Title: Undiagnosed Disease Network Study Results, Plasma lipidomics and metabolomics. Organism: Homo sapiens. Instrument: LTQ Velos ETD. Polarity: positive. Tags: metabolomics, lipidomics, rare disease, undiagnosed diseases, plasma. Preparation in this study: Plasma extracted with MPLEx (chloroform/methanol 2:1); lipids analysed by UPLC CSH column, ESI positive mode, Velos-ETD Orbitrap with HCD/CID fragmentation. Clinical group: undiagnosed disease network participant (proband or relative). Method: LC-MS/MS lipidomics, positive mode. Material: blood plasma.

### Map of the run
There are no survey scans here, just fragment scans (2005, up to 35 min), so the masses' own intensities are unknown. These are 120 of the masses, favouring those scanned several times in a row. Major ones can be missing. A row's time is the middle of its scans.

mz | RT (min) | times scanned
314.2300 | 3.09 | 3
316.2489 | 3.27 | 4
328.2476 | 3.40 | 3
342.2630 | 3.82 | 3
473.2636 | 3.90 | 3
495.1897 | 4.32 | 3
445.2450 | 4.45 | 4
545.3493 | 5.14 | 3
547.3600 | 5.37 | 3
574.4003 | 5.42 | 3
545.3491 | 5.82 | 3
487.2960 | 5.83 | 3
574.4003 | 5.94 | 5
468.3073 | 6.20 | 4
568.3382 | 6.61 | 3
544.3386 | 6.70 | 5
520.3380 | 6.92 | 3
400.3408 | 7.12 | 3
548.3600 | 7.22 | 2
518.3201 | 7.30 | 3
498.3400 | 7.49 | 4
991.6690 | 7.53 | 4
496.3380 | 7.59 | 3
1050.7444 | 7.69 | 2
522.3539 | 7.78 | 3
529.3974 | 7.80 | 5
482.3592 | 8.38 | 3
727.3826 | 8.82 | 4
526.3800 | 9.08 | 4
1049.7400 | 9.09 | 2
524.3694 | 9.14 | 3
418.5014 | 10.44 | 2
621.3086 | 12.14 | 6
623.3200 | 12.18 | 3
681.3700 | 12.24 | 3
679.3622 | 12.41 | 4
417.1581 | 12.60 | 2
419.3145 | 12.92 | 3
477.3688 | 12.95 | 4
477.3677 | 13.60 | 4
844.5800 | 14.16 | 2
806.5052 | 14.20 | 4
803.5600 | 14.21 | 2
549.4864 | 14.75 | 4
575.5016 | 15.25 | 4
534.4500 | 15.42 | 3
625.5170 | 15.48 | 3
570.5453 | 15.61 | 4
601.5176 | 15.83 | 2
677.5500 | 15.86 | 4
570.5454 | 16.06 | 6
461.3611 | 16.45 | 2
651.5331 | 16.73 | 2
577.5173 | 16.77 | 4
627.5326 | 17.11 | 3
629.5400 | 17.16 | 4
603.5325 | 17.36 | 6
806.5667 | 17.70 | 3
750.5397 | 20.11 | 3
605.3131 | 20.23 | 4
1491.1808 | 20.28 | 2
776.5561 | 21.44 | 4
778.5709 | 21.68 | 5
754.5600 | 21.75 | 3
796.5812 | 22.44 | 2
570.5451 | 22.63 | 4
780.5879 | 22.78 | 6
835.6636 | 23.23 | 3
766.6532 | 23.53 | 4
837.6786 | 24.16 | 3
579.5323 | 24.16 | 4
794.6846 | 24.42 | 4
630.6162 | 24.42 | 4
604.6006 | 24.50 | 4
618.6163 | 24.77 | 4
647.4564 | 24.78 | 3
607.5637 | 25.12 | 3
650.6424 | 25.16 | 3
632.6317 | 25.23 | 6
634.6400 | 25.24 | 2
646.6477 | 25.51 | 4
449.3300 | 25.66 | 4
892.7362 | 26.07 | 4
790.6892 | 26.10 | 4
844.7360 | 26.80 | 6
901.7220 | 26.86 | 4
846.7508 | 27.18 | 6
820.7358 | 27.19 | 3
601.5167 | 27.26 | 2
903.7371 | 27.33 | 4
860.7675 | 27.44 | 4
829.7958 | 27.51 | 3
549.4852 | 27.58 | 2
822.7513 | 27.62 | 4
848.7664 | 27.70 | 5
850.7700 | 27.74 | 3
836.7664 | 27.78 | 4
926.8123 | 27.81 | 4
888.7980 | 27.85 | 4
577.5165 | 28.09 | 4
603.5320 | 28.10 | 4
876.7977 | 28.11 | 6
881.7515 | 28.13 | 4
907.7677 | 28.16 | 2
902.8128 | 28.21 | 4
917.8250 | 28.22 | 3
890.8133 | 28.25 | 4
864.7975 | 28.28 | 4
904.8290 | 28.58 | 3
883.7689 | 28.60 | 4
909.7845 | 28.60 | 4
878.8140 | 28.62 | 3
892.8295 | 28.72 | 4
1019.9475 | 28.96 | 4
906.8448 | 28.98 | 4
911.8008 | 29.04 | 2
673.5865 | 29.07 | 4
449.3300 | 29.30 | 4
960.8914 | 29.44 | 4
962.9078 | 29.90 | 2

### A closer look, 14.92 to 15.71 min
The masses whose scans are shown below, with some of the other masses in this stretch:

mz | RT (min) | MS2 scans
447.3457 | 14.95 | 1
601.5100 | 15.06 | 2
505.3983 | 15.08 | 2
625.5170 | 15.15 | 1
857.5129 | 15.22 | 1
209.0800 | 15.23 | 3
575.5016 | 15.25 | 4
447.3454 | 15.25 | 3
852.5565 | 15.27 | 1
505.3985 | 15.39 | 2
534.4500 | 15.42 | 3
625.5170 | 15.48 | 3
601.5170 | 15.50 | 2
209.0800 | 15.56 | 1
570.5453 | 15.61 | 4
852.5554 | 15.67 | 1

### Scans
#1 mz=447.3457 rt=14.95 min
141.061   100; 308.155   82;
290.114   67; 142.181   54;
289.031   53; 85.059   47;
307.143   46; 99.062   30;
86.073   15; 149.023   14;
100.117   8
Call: Tentative composition C28H47O4+. A better scan would help confirm this. Some main peaks are unassigned, so the spectrum may be mixed.

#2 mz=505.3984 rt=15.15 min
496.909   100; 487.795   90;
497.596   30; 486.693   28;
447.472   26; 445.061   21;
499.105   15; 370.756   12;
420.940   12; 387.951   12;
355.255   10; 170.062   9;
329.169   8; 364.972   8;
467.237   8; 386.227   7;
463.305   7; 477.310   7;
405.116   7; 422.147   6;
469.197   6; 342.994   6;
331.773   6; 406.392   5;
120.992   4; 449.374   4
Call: Tentative composition C30H53N2O4+. A better scan would help confirm this. Some main peaks are unassigned, so the spectrum may be mixed.

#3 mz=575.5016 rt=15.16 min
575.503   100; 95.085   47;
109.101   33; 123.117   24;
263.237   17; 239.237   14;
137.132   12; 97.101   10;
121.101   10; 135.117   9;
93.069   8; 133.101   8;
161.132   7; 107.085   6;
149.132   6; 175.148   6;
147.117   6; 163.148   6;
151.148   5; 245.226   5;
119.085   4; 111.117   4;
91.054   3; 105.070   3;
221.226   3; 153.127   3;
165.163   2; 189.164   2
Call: The ion is C37H67O4+. (p = 0.99).
Assigned peaks:
  575.503: precursor
  263.237: C18H31O+
  245.226: C18H29+
  239.237: C16H31O+
  221.226: C16H29+
  189.164: C14H21+
  175.148: C13H19+
  165.163: C12H21+
  163.148: C12H19+
  161.132: C12H17+
  153.127: C10H17O+
  151.148: C11H19+
  149.132: C11H17+
  147.117: C11H15+
  137.132: C10H17+
  135.117: C10H15+
  133.101: C10H13+
  123.117: C9H15+
  121.101: C9H13+
  119.085: C9H11+
  111.117: C8H15+
  109.101: C8H13+
  107.085: C8H11+
  105.070: C8H9+
  97.101: C7H13+
  95.085: C7H11+
  93.069: C7H9+
  91.054: C7H7+

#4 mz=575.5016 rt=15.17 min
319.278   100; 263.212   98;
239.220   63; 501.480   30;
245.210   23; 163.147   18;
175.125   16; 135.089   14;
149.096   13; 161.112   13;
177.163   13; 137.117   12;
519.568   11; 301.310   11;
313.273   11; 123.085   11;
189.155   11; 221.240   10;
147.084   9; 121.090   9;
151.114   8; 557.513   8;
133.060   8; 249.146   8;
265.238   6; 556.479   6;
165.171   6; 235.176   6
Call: The ion is C37H67O4+. A better scan would help confirm this. Some main peaks are unassigned, so the spectrum may be mixed.

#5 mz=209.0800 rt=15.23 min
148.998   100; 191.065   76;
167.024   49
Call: Tentative composition C11H13O4+. Some main peaks are unassigned, so the spectrum may be mixed.

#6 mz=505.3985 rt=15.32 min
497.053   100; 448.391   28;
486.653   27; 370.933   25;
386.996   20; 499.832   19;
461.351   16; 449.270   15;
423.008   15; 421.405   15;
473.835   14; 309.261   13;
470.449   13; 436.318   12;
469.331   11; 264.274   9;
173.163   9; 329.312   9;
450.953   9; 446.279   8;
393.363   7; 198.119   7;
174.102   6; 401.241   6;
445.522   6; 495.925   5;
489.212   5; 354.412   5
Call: Tentative composition C30H53N2O4+. A better scan would help confirm this. Some main peaks are unassigned, so the spectrum may be mixed.

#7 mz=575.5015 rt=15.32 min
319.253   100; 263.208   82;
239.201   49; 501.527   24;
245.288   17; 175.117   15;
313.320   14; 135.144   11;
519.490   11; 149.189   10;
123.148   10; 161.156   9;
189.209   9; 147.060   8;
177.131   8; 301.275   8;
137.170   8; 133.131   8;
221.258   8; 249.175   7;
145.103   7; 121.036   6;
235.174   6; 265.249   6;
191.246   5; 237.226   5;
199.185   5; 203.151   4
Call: The ion is C37H67O4+. A better scan would help confirm this.

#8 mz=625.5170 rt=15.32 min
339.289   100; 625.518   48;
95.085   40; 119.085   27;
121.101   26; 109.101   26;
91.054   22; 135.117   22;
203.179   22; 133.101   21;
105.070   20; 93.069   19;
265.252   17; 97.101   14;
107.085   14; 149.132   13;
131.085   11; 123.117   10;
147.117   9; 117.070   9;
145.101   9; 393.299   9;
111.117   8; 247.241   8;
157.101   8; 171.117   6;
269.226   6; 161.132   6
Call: C41H69O4+; most likely C41H70O5 as [M+H-H2O]+. No structure assigned. (p = 0.98). Class: Glycerolipids.
Assigned peaks:
  625.518: precursor
  393.299: C24H41O4+
  339.289: C21H39O3+
  269.226: C20H29+
  265.252: C18H33O+
  247.241: C18H31+
  203.179: C15H23+
  171.117: C13H15+
  161.132: C12H17+
  157.101: C12H13+
  149.132: C11H17+
  147.117: C11H15+
  145.101: C11H13+
  135.117: C10H15+
  133.101: C10H13+
  131.085: C10H11+
  123.117: C9H15+
  121.101: C9H13+
  119.085: C9H11+
  117.070: C9H9+
  111.117: C8H15+
  109.101: C8H13+
  107.085: C8H11+
  105.070: C8H9+
  97.101: C7H13+
  95.085: C7H11+
  93.069: C7H9+
  91.054: C7H7+

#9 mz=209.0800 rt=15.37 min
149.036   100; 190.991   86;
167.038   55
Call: Tentative composition C11H13O4+. A better scan would help confirm this. Some main peaks are unassigned, so the spectrum may be mixed.

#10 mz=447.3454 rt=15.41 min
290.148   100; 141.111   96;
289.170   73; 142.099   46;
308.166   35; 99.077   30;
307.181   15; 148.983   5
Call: Tentative composition C28H47O4+. Some main peaks are unassigned, so the spectrum may be mixed.

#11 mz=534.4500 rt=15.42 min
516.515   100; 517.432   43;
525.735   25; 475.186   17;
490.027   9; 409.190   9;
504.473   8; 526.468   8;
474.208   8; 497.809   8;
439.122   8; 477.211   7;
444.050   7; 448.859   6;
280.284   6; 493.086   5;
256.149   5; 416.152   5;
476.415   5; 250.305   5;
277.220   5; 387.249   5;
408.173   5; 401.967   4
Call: Tentative composition C33H60NO4+. A better scan would help confirm this. Some main peaks are unassigned, so the spectrum may be mixed.

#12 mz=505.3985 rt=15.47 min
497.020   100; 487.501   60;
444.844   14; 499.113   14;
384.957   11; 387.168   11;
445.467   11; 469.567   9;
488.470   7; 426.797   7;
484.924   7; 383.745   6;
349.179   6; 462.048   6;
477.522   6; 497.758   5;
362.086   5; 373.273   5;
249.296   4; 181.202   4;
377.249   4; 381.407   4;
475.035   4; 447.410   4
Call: Tentative composition C30H53N2O4+. A better scan would help confirm this. Some main peaks are unassigned, so the spectrum may be mixed.

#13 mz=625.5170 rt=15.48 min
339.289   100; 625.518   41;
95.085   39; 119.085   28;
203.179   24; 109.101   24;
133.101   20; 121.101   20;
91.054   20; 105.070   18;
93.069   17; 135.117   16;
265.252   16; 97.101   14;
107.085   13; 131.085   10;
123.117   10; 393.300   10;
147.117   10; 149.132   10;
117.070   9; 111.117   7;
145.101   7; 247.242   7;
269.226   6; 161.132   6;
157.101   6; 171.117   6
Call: C41H69O4+; most likely C41H70O5 as [M+H-H2O]+. No structure assigned. (p = 0.98).
Assigned peaks:
  625.518: precursor
  393.300: C24H41O4+
  339.289: C21H39O3+
  269.226: C20H29+
  265.252: C18H33O+
  247.242: C18H31+
  203.179: C15H23+
  171.117: C13H15+
  161.132: C12H17+
  157.101: C12H13+
  149.132: C11H17+
  147.117: C11H15+
  145.101: C11H13+
  135.117: C10H15+
  133.101: C10H13+
  131.085: C10H11+
  123.117: C9H15+
  121.101: C9H13+
  119.085: C9H11+
  117.070: C9H9+
  111.117: C8H15+
  109.101: C8H13+
  107.085: C8H11+
  105.070: C8H9+
  97.101: C7H13+
  95.085: C7H11+
  93.069: C7H9+
  91.054: C7H7+

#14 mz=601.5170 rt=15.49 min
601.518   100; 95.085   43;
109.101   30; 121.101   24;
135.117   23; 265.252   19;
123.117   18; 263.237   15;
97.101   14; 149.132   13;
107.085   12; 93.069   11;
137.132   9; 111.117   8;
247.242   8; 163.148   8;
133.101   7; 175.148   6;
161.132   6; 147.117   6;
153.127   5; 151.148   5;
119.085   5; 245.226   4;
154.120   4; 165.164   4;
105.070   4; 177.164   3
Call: C39H69O4+; most likely C39H70O5 as [M+H-H2O]+. No structure assigned. (p = 0.84).
Assigned peaks:
  601.518: precursor
  265.252: C18H33O+
  263.237: C18H31O+
  247.242: C18H31+
  245.226: C18H29+
  177.164: C13H21+
  175.148: C13H19+
  165.164: C12H21+
  163.148: C12H19+
  161.132: C12H17+
  153.127: C10H17O+
  151.148: C11H19+
  149.132: C11H17+
  147.117: C11H15+
  137.132: C10H17+
  135.117: C10H15+
  133.101: C10H13+
  123.117: C9H15+
  121.101: C9H13+
  119.085: C9H11+
  111.117: C8H15+
  109.101: C8H13+
  107.085: C8H11+
  105.070: C8H9+
  97.101: C7H13+
  95.085: C7H11+
  93.069: C7H9+

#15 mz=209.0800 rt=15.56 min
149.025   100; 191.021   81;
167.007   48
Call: Tentative composition C11H13O4+. Some main peaks are unassigned, so the spectrum may be mixed.

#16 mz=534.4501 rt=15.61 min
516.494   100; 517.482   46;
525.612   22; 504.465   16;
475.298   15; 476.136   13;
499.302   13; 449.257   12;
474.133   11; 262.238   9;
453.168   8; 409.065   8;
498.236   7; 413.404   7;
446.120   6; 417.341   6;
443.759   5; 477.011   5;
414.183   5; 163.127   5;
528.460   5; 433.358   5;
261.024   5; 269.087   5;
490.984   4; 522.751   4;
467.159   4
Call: Tentative composition C33H60NO4+. Some main peaks are unassigned, so the spectrum may be mixed.

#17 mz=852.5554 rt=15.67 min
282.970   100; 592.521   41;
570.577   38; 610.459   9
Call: Tentative composition C43H83NO13P+. Another ion of the same compound would help confirm this. (p = 0.62).
Assigned peaks:
  610.459: C35H65NO5P+

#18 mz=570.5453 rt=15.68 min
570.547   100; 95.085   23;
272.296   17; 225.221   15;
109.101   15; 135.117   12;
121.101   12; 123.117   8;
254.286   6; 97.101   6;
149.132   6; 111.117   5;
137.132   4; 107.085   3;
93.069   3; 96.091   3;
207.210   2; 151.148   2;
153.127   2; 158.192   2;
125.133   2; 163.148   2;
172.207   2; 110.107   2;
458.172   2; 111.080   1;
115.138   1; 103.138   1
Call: Small ions: 163.148 C12H19+, 153.127 C10H17O+, 151.148 C11H19+, 149.132 C11H17+, 137.132 C10H17+, 135.117 C10H15+, 125.133 C9H17+, 123.117 C9H15+, 121.101 C9H13+, 111.117 C8H15+, 111.080 C7H11O+, 109.101 C8H13+, 107.085 C8H11+, 97.101 C7H13+, 95.085 C7H11+, 93.069 C7H9+. No confident formula. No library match.

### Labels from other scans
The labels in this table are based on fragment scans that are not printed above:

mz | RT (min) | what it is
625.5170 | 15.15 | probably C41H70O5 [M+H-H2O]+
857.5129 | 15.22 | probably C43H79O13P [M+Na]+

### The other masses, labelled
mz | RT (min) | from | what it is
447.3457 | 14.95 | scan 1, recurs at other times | tentatively C28H47O4+ (the spectrum may be mixed) (perhaps background, or a peak's tail)
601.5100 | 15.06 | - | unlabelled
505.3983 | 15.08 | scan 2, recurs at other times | tentatively C30H53N2O4+ (the spectrum may be mixed) (perhaps background, or a peak's tail)
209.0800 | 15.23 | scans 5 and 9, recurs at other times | tentatively C11H13O4+ (the spectrum may be mixed) (perhaps background, or a peak's tail)
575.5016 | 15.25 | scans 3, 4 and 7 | C37H67O4+
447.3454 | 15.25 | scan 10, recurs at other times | tentatively C28H47O4+ (the spectrum may be mixed) (perhaps background, or a peak's tail)
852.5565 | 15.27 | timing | probably [M+NH4]+ of the molecule that gives 857.5129 (C43H79O13P)
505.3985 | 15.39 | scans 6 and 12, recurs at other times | tentatively C30H53N2O4+ (the spectrum may be mixed) (perhaps background, or a peak's tail)
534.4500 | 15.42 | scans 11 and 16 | tentatively C33H60NO4+ (the spectrum may be mixed)
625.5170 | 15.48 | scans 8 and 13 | probably C41H70O5 [M+H-H2O]+
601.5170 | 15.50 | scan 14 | probably C39H70O5 [M+H-H2O]+
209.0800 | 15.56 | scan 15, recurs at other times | tentatively C11H13O4+ (the spectrum may be mixed) (perhaps background, or a peak's tail)
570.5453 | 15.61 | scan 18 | unlabelled
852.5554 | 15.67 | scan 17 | tentatively C43H83NO13P+

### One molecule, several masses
- At 15.22 min, 2 masses probably come from one molecule, C43H79O13P: 857.5129 [M+Na]+ and 852.5565 [M+NH4]+.